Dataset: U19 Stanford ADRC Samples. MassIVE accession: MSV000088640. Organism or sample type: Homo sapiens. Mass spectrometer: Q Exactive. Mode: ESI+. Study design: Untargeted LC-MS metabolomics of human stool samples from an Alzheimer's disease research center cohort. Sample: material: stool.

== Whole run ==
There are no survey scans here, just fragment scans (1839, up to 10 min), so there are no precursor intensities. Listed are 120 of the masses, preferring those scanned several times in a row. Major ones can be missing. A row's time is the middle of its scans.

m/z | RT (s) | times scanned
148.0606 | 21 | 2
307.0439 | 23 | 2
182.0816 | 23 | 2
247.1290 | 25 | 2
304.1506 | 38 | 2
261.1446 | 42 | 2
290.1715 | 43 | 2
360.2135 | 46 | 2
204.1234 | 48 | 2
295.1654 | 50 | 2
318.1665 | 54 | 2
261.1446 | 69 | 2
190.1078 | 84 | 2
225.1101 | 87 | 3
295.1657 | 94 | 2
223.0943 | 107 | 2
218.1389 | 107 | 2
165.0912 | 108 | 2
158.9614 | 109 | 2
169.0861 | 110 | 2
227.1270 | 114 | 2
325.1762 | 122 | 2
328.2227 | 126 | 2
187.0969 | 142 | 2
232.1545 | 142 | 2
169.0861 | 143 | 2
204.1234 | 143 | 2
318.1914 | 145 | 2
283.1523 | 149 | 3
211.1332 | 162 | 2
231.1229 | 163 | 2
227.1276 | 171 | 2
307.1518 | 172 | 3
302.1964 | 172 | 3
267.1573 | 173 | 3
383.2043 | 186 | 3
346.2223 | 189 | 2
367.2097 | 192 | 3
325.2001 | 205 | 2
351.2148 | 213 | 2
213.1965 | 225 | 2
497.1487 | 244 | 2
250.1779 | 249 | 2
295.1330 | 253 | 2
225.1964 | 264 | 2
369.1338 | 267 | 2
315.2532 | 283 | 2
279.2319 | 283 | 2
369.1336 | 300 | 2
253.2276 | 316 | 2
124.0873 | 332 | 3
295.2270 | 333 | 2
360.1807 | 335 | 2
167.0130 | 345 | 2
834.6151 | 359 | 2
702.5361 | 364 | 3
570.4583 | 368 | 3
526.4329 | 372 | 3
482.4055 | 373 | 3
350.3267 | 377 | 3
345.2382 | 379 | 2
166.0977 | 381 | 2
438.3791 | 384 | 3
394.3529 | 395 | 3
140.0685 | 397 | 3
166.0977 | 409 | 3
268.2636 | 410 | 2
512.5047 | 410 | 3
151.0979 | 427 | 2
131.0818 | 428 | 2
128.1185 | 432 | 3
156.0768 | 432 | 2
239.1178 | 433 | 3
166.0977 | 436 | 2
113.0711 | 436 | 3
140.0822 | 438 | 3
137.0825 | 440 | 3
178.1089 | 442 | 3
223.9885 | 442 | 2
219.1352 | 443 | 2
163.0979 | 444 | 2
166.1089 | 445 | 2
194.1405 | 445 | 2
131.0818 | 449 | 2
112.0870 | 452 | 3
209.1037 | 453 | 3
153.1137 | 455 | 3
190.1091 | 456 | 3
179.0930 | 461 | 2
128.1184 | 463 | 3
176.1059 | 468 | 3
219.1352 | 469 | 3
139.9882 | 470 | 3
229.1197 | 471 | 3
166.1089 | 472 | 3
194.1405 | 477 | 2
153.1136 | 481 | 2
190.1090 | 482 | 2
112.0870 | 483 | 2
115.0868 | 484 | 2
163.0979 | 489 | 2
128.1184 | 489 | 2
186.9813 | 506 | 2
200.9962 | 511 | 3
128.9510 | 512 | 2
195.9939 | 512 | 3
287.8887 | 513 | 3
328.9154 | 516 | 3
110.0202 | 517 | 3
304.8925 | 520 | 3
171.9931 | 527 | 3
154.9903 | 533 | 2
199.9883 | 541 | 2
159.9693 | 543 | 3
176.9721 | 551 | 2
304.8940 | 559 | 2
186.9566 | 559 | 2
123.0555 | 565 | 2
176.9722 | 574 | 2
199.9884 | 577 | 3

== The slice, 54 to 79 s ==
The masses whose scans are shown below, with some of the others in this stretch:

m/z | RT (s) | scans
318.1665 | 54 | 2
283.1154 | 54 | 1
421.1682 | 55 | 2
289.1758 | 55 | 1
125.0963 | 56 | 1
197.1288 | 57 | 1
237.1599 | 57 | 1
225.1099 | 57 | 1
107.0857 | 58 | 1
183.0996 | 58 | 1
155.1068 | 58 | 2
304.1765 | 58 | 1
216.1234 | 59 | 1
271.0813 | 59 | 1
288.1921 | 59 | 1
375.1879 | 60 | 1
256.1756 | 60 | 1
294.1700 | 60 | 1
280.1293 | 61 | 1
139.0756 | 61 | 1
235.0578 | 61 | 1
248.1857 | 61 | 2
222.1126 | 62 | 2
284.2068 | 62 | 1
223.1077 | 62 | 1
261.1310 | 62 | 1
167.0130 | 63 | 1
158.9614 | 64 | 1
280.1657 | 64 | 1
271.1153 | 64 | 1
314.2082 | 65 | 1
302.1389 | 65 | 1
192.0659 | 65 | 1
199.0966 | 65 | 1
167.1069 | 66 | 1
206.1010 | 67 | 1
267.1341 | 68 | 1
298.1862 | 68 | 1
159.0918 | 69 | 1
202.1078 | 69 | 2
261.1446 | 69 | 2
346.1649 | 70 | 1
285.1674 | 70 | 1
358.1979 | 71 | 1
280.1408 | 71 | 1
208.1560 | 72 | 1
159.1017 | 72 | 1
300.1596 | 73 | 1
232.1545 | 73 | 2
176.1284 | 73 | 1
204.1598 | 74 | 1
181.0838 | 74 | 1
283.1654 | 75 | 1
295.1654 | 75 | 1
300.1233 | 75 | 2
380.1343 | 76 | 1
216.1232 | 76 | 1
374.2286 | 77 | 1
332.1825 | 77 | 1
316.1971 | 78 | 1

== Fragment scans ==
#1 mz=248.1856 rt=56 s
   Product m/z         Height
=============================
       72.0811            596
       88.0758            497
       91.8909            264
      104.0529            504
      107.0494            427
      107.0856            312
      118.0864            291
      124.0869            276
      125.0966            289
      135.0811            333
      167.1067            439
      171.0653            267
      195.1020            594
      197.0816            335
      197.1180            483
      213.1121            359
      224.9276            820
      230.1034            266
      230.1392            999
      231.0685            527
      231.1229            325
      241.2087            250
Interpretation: Ion formula probably C12H26NO4+. A better scan would help confirm this.

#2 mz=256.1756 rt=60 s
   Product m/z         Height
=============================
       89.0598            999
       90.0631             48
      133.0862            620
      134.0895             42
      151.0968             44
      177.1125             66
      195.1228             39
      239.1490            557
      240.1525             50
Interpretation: [M+NH4]+ of C10H22O6: pentaethylene glycol, OCCOCCOCCOCCOCCO. Likely class: Organooxygen compounds.
Possible structures for C10H22O6 [M+NH4]+ (probability):
  pentaethylene glycol, OCCOCCOCCOCCOCCO: 91%
  something else: 9%
Peaks:
  239.1490 C10H23O6+ (loss of NH3)
  177.1125 C8H17O4+
  151.0968 C6H15O4+ (loss of C4H11NO2)
  133.0862 C6H13O3+
  89.0598 C4H9O2+

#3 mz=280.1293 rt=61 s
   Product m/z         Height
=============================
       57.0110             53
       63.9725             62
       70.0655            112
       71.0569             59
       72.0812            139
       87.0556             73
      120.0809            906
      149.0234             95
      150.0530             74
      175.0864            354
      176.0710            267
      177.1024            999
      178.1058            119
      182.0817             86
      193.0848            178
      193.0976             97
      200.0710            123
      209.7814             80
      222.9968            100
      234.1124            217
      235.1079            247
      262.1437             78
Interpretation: [M+H]+ of C13H17N3O4; a weak lead is asparaginyl-phenylalanine, NC(=O)CC(N)C(=O)NC(Cc1ccccc1)C(=O)O or something close to it. Likely class: Carboxylic acids and derivatives. A better scan would help confirm this.
Peaks:
  235.1079 C12H15N2O3+ (loss of CH3NO)
  200.0710 C12H10NO2+
  193.0976 C10H13N2O2+ (loss of C3H5NO2)
  193.0848 C9H11N3O2+•
  182.0817 C9H12NO3+ (loss of C4H6N2O)
  177.1024 C10H13N2O+ (loss of C3H5NO3)
  176.0710 C10H10NO2+ (loss of C3H8N2O2)
  175.0864 C10H11N2O+ (loss of C3H7NO3)
  149.0234 C8H5O3+ (loss of C5H13N3O)
  120.0809 C8H10N+ (loss of C5H8N2O4)
  87.0556 C3H7N2O+ (loss of C10H11NO3)
  72.0812 C4H10N+
  70.0655 C4H8N+

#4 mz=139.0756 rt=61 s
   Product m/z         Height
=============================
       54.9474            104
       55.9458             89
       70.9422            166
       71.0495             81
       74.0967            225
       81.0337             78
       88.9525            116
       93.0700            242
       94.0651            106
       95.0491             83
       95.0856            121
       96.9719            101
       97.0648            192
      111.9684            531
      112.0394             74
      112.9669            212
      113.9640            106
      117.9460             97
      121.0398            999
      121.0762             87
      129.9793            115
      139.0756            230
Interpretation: The ion is C8H11O2+. A better scan would help confirm this. Much of the strong signal is not assigned to this ion.

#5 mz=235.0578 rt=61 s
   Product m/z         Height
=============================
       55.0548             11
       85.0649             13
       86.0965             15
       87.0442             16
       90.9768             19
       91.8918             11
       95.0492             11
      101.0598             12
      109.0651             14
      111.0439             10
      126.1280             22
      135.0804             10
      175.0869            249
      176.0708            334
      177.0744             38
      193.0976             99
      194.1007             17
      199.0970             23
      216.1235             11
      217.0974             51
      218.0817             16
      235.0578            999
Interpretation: Ion formula probably C10H12NaO5+. A better scan would help confirm this.

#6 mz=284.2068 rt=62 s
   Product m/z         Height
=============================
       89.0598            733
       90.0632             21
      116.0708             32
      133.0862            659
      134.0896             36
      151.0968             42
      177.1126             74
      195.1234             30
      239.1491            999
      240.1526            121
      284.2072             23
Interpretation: Tentatively 3,6,9,12,15-Pentaoxaheptadecan-1-ol, CCOCCOCCOCCOCCOCCO (C12H26O6, [M+NH4]+). Likely class: Organooxygen compounds.
Possible structures for C12H26O6 [M+NH4]+ (probability):
  3,6,9,12,15-Pentaoxaheptadecan-1-ol, CCOCCOCCOCCOCCOCCO: 55%
  something else: 45%
Peaks:
  284.2072 precursor
  239.1491 C10H23O6+ (loss of C2H7N)
  151.0968 C6H15O4+ (loss of C6H15NO2)
  133.0862 C6H13O3+
  89.0598 C4H9O2+

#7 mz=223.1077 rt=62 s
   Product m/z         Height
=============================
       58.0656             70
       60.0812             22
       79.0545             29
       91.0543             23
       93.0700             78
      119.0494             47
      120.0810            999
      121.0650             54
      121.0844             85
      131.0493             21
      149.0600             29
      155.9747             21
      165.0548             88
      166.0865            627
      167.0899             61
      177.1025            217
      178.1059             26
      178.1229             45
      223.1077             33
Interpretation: Glycyl-L-phenylalanine, C11H14N2O3, [M+H]+, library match (level 2). SMILES NCC(=O)NC(Cc1ccccc1)C(=O)O. (Organic acids and derivatives > Carboxylic acids and derivatives).
Peaks:
  223.1077 precursor
  177.1025 C10H13N2O+ (loss of CH2O2)
  166.0865 C9H12NO2+ (loss of C2H3NO)
  165.0548 C9H9O3+ (loss of C2H6N2)
  149.0600 C9H9O2+ (loss of C2H6N2O)
  131.0493 C9H7O+ (loss of C2H8N2O2)
  121.0650 C8H9O+ (loss of C3H6N2O2)
  120.0810 C8H10N+ phenylalanine immonium
  119.0494 C8H7O+ (loss of C3H8N2O2)
  93.0700 C7H9+ (loss of C4H6N2O3)
  91.0543 C7H7+ benzyl/tropylium
  79.0545 C6H7+ (loss of C5H8N2O3)
  60.0812 C3H10N+ (loss of C8H5NO3)
  58.0656 C3H8N+ (loss of C8H7NO3)

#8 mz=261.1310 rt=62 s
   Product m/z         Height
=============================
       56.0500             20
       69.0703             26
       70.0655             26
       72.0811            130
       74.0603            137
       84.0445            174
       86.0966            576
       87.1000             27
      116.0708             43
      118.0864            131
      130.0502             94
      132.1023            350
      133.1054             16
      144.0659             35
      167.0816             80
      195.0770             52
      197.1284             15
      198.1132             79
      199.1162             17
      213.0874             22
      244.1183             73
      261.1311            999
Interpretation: Comes out with scan 2, and the two masses fit one molecule, C10H22O6, as [M+NH4]+ there and [M+Na]+ here. Going by this scan only: Candidate ion formulas, none certain: C8H17N6O4+ 0.30. Fragments with one fitting formula: 167.0816 C8H11N2O2+, 132.1023 C6H14NO2+, 118.0864 C5H12NO2+, 116.0708 C5H10NO2+, 86.0966 C5H12N+, 84.0445 C4H6NO+, 74.0603 C3H8NO+, 72.0811 C4H10N+.

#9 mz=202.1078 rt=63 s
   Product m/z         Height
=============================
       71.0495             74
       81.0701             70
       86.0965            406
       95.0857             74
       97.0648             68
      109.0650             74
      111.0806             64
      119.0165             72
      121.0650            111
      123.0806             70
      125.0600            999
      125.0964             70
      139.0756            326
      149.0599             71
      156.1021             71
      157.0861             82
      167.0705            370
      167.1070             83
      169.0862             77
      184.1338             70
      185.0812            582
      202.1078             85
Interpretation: The ion is C9H16NO4+.
Peaks:
  202.1078 precursor
  185.0812 C9H13O4+ (loss of NH3)
  167.0705 C9H11O3+ (loss of H2O + NH3)
  157.0861 C8H13O3+ (loss of CH3NO)
  156.1021 C8H14NO2+ (loss of CH2O2)
  149.0599 C9H9O2+ (loss of 2 H2O + NH3)
  139.0756 C8H11O2+ (loss of CH5NO2)
  125.0964 C8H13O+ (loss of CH3NO3)
  125.0600 C7H9O2+ (loss of C2H7NO2)
  123.0806 C8H11O+ (loss of CH5NO3)
  121.0650 C8H9O+
  111.0806 C7H11O+ (loss of C2H5NO3)
  109.0650 C7H9O+ (loss of C2H7NO3)
  97.0648 C6H9O+ (loss of C3H7NO3)
  95.0857 C7H11+ (loss of C2H5NO4)
  81.0701 C6H9+ (loss of C3H7NO4)
  71.0495 C4H7O+ (loss of C5H9NO3)

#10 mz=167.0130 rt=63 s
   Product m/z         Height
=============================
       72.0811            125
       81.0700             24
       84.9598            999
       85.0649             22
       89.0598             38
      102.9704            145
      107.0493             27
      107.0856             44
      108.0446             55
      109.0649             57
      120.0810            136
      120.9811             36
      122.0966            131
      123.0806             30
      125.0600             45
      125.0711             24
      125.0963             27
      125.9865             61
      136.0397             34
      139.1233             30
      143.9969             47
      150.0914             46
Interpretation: Probably not a sample metabolite as such: calcium adduct ion, CaC5H7N2O2+. A better scan would help confirm this.

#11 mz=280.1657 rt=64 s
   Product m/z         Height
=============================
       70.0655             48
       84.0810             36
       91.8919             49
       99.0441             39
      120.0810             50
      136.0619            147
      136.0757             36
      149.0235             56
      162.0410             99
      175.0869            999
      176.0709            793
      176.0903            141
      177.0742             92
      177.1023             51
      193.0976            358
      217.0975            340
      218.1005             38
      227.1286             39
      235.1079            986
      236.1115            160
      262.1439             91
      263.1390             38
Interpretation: The ion is C14H22N3O3+.
Peaks:
  235.1079 C12H15N2O3+ (loss of C2H7N)
  217.0975 C12H13N2O2+
  193.0976 C10H13N2O2+ (loss of C4H9NO)
  177.1023 C10H13N2O+ (loss of C4H9NO2)
  176.0709 C10H10NO2+ (loss of C4H12N2O)
  175.0869 C10H11N2O+ (loss of C4H11NO2)
  149.0235 C8H5O3+ (loss of C6H17N3)
  120.0810 C8H10N+ (loss of C6H12N2O3)
  70.0655 C4H8N+

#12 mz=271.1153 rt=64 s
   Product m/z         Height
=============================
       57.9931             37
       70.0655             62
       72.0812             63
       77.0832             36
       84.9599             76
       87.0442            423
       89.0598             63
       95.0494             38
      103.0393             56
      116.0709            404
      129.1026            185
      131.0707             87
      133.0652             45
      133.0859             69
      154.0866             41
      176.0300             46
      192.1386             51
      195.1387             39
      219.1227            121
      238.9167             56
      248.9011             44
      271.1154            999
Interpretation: Candidate ion formulas, none certain: C9H15N6O4+ 0.28. Fragments with one fitting formula: 154.0866 C8H12NO2+, 133.0859 C6H13O3+, 131.0707 C6H11O3+, 129.1026 C6H13N2O+, 116.0709 C5H10NO2+, 103.0393 C4H7O3+, 95.0494 C6H7O+, 89.0598 C4H9O2+, 87.0442 C4H7O2+, 72.0812 C4H10N+, 70.0655 C4H8N+.

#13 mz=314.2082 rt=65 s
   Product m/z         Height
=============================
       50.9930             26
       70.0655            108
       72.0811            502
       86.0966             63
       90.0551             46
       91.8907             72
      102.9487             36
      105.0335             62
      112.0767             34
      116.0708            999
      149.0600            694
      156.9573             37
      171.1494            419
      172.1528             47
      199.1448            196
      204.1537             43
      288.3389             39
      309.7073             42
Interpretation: [M+H]+ of C15H27N3O4; a weak lead is Val-Val-Pro, CC(C)C(N)C(=O)NC(C(=O)N1CCCC1C(=O)O)C(C)C or something close to it. Likely class: Carboxylic acids and derivatives.
Peaks:
  199.1448 C10H19N2O2+ (loss of C5H9NO2)
  171.1494 C9H19N2O+ (loss of C6H9NO3)
  149.0600 C9H9O2+
  116.0708 C5H10NO2+ (loss of C10H18N2O2)
  105.0335 C7H5O+
  90.0551 C3H8NO2+
  86.0966 C5H12N+
  72.0811 C4H10N+
  70.0655 C4H8N+

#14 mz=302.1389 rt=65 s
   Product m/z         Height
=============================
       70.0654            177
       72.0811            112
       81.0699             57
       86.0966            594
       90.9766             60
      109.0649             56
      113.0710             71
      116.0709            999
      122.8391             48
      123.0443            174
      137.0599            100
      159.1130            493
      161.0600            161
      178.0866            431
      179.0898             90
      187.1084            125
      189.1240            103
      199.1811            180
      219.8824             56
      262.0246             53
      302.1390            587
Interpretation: [M+H]+ of C17H19NO4; a weak lead is CN1CCc2cc(O)c(O)cc2C1Cc1ccc(O)c(O)c1 or something close to it.
Possible structures for C17H19NO4 [M+H]+ (probability):
  CN1CCc2cc(O)c(O)cc2C1Cc1ccc(O)c(O)c1: 39%
  COc1cc2c(cc1O)CCNC2Cc1ccc(O)c(O)c1: 4%
  6-O-Methylnorlaudanosoline, COc1cc2c(cc1O)C(Cc1ccc(O)c(O)c1)NCC2: 4%
  CN1Cc2cc(O)c(O)cc2C(Cc2cccc(O)c2O)C1: 4%
  something else: 49%
Peaks:
  302.1390 precursor
  178.0866 C10H12NO2+ (loss of C7H8O2)
  161.0600 C10H9O2+ (loss of C7H11NO2)
  137.0599 C8H9O2+ (loss of C9H11NO2)
  123.0443 C7H7O2+ (loss of C10H13NO2)
  116.0709 C5H10NO2+ (loss of C12H10O2)
  109.0649 C7H9O+ (loss of C10H11NO3)
  86.0966 C5H12N+
  81.0699 C6H9+
  72.0811 C4H10N+
  70.0654 C4H8N+

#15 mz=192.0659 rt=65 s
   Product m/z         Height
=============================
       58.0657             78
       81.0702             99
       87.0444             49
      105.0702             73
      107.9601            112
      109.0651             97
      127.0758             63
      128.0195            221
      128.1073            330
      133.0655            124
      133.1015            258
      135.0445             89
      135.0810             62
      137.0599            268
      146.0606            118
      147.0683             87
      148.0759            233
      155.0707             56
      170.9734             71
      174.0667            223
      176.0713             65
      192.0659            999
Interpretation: Likely formula C10H9NO3 ([M+H]+, ion C10H10NO3+).

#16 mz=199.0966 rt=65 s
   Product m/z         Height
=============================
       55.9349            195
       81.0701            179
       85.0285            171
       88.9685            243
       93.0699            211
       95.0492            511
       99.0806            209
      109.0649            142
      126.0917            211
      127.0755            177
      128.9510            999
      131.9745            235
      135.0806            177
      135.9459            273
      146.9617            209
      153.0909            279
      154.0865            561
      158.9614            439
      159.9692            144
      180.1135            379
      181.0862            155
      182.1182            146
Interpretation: The ion is C10H15O4+. Much of the strong signal is not assigned to this ion.

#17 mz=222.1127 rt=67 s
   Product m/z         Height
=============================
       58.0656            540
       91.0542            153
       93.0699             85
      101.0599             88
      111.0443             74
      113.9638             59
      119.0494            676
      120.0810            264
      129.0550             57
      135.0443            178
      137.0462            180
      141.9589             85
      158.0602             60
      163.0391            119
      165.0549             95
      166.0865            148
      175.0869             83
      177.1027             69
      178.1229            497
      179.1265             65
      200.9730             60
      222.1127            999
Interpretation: The ion is C12H16NO3+.
Peaks:
  222.1127 precursor
  178.1229 C11H16NO+ (loss of CO2)
  166.0865 C9H12NO2+ (loss of C3H4O)
  165.0549 C9H9O3+ (loss of C3H7N)
  163.0391 C9H7O3+ (loss of C3H9N)
  158.0602 C10H8NO+
  135.0443 C8H7O2+ (loss of C4H9NO)
  129.0550 C6H9O3+ (loss of C6H7N)
  120.0810 C8H10N+ (loss of C4H6O3)
  119.0494 C8H7O+ (loss of C4H9NO2)
  111.0443 C6H7O2+ (loss of C6H9NO)
  101.0599 C5H9O2+ (loss of C7H7NO)
  93.0699 C7H9+ (loss of C5H7NO3)
  91.0542 C7H7+ (loss of C5H9NO3)
  58.0656 C3H8N+ (loss of C9H8O3)

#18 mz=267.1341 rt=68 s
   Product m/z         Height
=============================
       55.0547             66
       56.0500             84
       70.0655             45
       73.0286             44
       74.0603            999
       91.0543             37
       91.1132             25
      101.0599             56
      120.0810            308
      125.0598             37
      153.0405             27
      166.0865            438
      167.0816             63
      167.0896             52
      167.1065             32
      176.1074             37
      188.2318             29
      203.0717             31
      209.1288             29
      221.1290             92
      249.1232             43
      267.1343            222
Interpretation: C13H18N2O4, [M+H]+: H-Thr-Phe-OH or an isomer (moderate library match). C(=O)(O)C(Cc1ccccc1)NC(=O)C(N)C(C)O. Class: Organic acids and derivatives / Carboxylic acids and derivatives.
Peaks:
  267.1343 precursor
  249.1232 C13H17N2O3+ (loss of H2O)
  221.1290 C12H17N2O2+ (loss of CH2O2)
  176.1074 C11H14NO+ (loss of C2H5NO3)
  166.0865 C9H12NO2+ (loss of C4H7NO2)
  120.0810 C8H10N+ (loss of C5H9NO4)
  91.0543 C7H7+ (loss of C6H12N2O4)
  74.0603 C3H8NO+ (loss of C10H11NO3)
  73.0286 C3H5O2+ (loss of C10H14N2O2)
  70.0655 C4H8N+ (loss of C9H11NO4)
  56.0500 C3H6N+

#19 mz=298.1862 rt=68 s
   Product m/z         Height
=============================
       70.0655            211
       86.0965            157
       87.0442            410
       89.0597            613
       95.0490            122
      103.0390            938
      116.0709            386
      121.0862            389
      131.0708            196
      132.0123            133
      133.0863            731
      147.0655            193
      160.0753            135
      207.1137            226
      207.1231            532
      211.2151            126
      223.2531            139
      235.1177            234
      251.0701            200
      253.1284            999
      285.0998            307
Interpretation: The ion is C12H28NO7+.
Peaks:
  253.1284 C10H21O7+ (loss of C2H7N)
  235.1177 C10H19O6+
  207.1231 C9H19O5+ (loss of C3H9NO2)
  160.0753 C10H10NO+
  147.0655 C6H11O4+
  133.0863 C6H13O3+ (loss of C6H15NO4)
  131.0708 C6H11O3+
  121.0862 C5H13O3+ (loss of C7H15NO4)
  103.0390 C4H7O3+
  95.0490 C6H7O+
  89.0597 C4H9O2+
  87.0442 C4H7O2+

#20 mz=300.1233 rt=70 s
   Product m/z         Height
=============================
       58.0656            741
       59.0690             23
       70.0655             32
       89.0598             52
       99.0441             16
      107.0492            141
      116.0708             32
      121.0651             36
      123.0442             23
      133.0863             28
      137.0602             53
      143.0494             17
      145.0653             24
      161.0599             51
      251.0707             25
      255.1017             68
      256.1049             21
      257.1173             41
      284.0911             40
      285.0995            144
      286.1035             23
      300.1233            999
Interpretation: The ion is C17H18NO4+.
Peaks:
  300.1233 precursor
  285.0995 C16H15NO4+•
  257.1173 C16H17O3+ (loss of HNCO)
  255.1017 C16H15O3+ (loss of CH3NO)
  161.0599 C10H9O2+ (loss of C7H9NO2)
  137.0602 C8H9O2+ (loss of C9H9NO2)
  121.0651 C8H9O+ (loss of C9H9NO3)
  116.0708 C5H10NO2+ (loss of C12H8O2)
  107.0492 C7H7O+ (loss of C10H11NO3)
  70.0655 C4H8N+
  58.0656 C3H8N+

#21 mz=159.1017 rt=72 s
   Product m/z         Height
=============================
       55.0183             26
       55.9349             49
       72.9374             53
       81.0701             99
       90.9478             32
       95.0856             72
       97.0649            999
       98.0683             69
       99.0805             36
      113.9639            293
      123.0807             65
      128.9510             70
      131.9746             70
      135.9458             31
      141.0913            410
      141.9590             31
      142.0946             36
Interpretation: Likely formula C8H14O3 ([M+H]+, ion C8H15O3+).
Peaks:
  141.0913 C8H13O2+ (loss of H2O)
  123.0807 C8H11O+ (loss of 2 H2O)
  97.0649 C6H9O+ (loss of C2H6O2)
  95.0856 C7H11+ (loss of CH2O2 + H2O)
  81.0701 C6H9+ (loss of C2H6O3)

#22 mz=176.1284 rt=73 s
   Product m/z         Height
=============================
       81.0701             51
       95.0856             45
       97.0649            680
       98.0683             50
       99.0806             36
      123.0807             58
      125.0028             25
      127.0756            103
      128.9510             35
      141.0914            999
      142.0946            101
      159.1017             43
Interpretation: Comes out with scan 21, and the two masses fit one molecule, C8H14O3, as [M+H]+ there and [M+NH4]+ here. The ion is then C8H18NO3+.
Possible structures for C8H14O3 [M+NH4]+ (probability):
  5-ethyl-5-[(1R)-1-hydroxyethyl]oxolan-2-one, CCC1(C(C)O)CCC(=O)O1: 5%
  4-ethyl-5-oxohexanoic acid, CCC(CCC(=O)O)C(C)=O: 5%
  6-(1-hydroxyethyl)-5-methyloxan-2-one, CC(O)C1OC(=O)CCC1C: 4%
  something else: 86%
Peaks:
  159.1017 C8H15O3+ (loss of NH3)
  141.0914 C8H13O2+ (loss of H2O + NH3)
  127.0756 C7H11O2+
  123.0807 C8H11O+ (loss of 2 H2O + NH3)
  97.0649 C6H9O+
  95.0856 C7H11+
  81.0701 C6H9+

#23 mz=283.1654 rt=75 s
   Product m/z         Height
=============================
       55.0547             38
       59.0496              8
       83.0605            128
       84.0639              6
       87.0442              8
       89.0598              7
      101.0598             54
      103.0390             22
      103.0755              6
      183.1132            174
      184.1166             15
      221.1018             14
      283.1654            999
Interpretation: Ion formula probably C14H23N2O4+.
Possible structures for C14H23N2O4 [M]+ (probability):
  Cc1n(CCCCC(=O)O)cc[n+]1CCCCC(=O)O (in silico): 16%
  something else: 84%
Peaks:
  283.1654 precursor
  183.1132 C9H15N2O2+ (loss of C5H8O2)
  103.0390 C4H7O3+ (loss of C10H16N2O)
  101.0598 C5H9O2+ (loss of C9H14N2O2)
  87.0442 C4H7O2+ (loss of C10H16N2O2)
  83.0605 C4H7N2+
  59.0496 C3H7O+
  55.0547 C4H7+

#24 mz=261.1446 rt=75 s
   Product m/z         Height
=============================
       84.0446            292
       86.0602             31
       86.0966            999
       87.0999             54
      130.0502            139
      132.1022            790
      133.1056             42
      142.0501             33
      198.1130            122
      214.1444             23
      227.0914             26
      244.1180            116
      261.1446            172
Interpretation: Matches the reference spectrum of gamma-Glutamylleucine. Formula C11H20N2O5, ion [M+H]+, structure CC(C)CC(NC(=O)CCC(N)C(=O)O)C(=O)O. No standard was run, so an isomer is possible. Class: Organic acids and derivatives > Carboxylic acids and derivatives.
Peaks:
  261.1446 precursor
  244.1180 C11H18NO5+ (loss of NH3)
  198.1130 C10H16NO3+ (loss of CH5NO2)
  142.0501 C6H8NO3+ (loss of C5H13NO2)
  132.1022 C6H14NO2+ (loss of C5H7NO3)
  130.0502 C5H8NO3+ (loss of C6H13NO2)
  86.0966 C5H12N+ (loss of C6H9NO5)
  86.0602 C4H8NO+ (loss of C7H13NO4)
  84.0446 C4H6NO+ (loss of C7H15NO4)

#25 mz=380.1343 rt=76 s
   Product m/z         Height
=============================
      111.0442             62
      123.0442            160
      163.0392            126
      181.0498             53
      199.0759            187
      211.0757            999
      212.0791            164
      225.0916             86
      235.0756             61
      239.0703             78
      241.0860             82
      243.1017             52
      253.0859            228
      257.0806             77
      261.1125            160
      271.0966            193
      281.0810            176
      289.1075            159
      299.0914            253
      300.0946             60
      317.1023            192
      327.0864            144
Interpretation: Ion formula probably C18H22NO8+.
Peaks:
  327.0864 C18H15O6+ (loss of 2 H2O + NH3)
  317.1023 C17H17O6+ (loss of CH5NO2)
  299.0914 C17H15O5+
  289.1075 C16H17O5+ (loss of C2H5NO3)
  281.0810 C17H13O4+
  271.0966 C16H15O4+ (loss of C2H7NO4)
  261.1125 C15H17O4+ (loss of C3H5NO4)
  257.0806 C15H13O4+ (loss of C3H9NO4)
  253.0859 C16H13O3+
  243.1017 C15H15O3+ (loss of C3H7NO5)
  241.0860 C15H13O3+ (loss of C3H9NO5)
  239.0703 C15H11O3+
  235.0756 C16H11O2+
  225.0916 C15H13O2+ (loss of C3H9NO6)
  211.0757 C14H11O2+ (loss of C4H11NO6)
  199.0759 C13H11O2+ (loss of C5H11NO6)
  181.0498 C9H9O4+ (loss of C9H13NO4)
  163.0392 C9H7O3+
  123.0442 C7H7O2+
  111.0442 C6H7O2+

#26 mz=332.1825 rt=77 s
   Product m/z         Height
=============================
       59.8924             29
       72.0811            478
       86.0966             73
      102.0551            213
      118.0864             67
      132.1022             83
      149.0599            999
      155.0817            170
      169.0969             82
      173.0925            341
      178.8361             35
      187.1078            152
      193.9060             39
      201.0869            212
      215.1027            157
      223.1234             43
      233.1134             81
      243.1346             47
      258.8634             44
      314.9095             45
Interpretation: Likely formula C14H25N3O6 ([M+H]+, ion C14H26N3O6+).
Peaks:
  243.1346 C11H19N2O4+ (loss of C3H7NO2)
  233.1134 C9H17N2O5+ (loss of C5H9NO)
  215.1027 C9H15N2O4+ (loss of C5H11NO2)
  201.0869 C8H13N2O4+ (loss of C6H13NO2)
  187.1078 C8H15N2O3+ (loss of C6H11NO3)
  173.0925 C7H13N2O3+ (loss of C7H13NO3)
  169.0969 C8H13N2O2+ (loss of C6H13NO4)
  155.0817 C7H11N2O2+ (loss of C7H15NO4)
  149.0599 C9H9O2+
  132.1022 C6H14NO2+
  118.0864 C5H12NO2+
  102.0551 C4H8NO2+
  86.0966 C5H12N+
  72.0811 C4H10N+

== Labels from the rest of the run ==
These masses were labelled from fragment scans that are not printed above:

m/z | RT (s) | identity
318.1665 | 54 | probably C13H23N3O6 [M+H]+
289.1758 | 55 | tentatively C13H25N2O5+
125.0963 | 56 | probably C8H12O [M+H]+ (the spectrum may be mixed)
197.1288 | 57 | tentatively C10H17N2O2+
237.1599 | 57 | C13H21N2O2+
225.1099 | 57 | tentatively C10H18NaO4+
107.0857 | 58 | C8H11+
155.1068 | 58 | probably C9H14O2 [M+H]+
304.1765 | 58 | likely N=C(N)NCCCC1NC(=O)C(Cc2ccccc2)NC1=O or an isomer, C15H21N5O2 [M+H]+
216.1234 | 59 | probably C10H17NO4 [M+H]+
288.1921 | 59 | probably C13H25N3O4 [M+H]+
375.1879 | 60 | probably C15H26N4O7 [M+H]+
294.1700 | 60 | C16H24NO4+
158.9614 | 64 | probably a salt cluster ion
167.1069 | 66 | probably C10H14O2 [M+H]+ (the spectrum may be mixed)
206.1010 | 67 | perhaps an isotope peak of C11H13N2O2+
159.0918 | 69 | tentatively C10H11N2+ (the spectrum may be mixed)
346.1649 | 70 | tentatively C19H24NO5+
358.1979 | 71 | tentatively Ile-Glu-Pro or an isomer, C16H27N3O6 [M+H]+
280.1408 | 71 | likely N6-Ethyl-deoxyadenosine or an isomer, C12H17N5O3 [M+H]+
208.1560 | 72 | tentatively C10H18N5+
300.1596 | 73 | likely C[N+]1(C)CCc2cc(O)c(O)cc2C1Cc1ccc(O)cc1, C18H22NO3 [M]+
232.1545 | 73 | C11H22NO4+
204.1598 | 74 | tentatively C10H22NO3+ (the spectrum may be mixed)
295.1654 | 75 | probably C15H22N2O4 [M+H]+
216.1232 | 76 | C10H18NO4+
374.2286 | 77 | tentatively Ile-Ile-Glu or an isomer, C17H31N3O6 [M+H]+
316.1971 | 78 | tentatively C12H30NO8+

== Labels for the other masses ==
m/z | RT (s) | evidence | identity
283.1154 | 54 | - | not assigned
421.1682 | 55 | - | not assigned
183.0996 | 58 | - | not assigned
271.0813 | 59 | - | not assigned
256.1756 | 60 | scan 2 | pentaethylene glycol, C10H22O6 [M+NH4]+, usually a lab contaminant
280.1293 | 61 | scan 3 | tentatively asparaginyl-phenylalanine or an isomer, C13H17N3O4 [M+H]+
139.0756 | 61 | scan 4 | probably C8H11O2+ (the spectrum may be mixed)
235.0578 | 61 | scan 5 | tentatively C10H12NaO5+
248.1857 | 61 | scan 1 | tentatively C12H26NO4+
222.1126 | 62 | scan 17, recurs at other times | C12H16NO3+ (perhaps background, or a peak's tail)
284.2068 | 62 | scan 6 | tentatively 3,6,9,12,15-Pentaoxaheptadecan-1-ol, C12H26O6 [M+NH4]+, usually a lab contaminant
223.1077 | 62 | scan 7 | putatively Glycyl-L-phenylalanine, C11H14N2O3 [M+H]+
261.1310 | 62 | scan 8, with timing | probably [M+Na]+ of the molecule that gives 256.1756 (pentaethylene glycol), usually a lab contaminant
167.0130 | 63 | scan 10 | probably a calcium adduct ion
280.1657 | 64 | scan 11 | C14H22N3O3+
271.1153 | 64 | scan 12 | not assigned
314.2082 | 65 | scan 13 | tentatively Val-Val-Pro or an isomer, C15H27N3O4 [M+H]+
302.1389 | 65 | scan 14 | tentatively CN1CCc2cc(O)c(O)cc2C1Cc1ccc(O)c(O)c1 or an isomer, C17H19NO4 [M+H]+
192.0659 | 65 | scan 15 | probably C10H9NO3 [M+H]+
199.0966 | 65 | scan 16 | probably C10H15O4+ (the spectrum may be mixed)
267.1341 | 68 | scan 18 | tentatively H-Thr-Phe-OH or an isomer, C13H18N2O4 [M+H]+
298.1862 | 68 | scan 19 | C12H28NO7+
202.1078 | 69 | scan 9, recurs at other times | C9H16NO4+ (perhaps background, or a peak's tail)
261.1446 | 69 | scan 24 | putatively gamma-Glutamylleucine or an isomer, C11H20N2O5 [M+H]+
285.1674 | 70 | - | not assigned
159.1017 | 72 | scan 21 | probably C8H14O3 [M+H]+
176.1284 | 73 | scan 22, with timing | probably [M+NH4]+ of the molecule that gives 159.1017 (C8H14O3)
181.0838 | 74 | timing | probably [M+Na]+ of the molecule that gives 159.1017 (C8H14O3)
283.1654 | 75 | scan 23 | tentatively C14H23N2O4+
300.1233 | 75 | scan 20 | C17H18NO4+
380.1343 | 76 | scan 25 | tentatively C18H22NO8+
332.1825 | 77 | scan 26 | probably C14H25N3O6 [M+H]+

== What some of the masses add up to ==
- At 60 s, 2 masses probably come from one molecule, pentaethylene glycol (C10H22O6), usually a lab contaminant: 256.1756 [M+NH4]+ and 261.1310 [M+Na]+.
- At 72 s, 3 masses probably come from one molecule, C8H14O3: 159.1017 [M+H]+, 181.0838 [M+Na]+ and 176.1284 [M+NH4]+.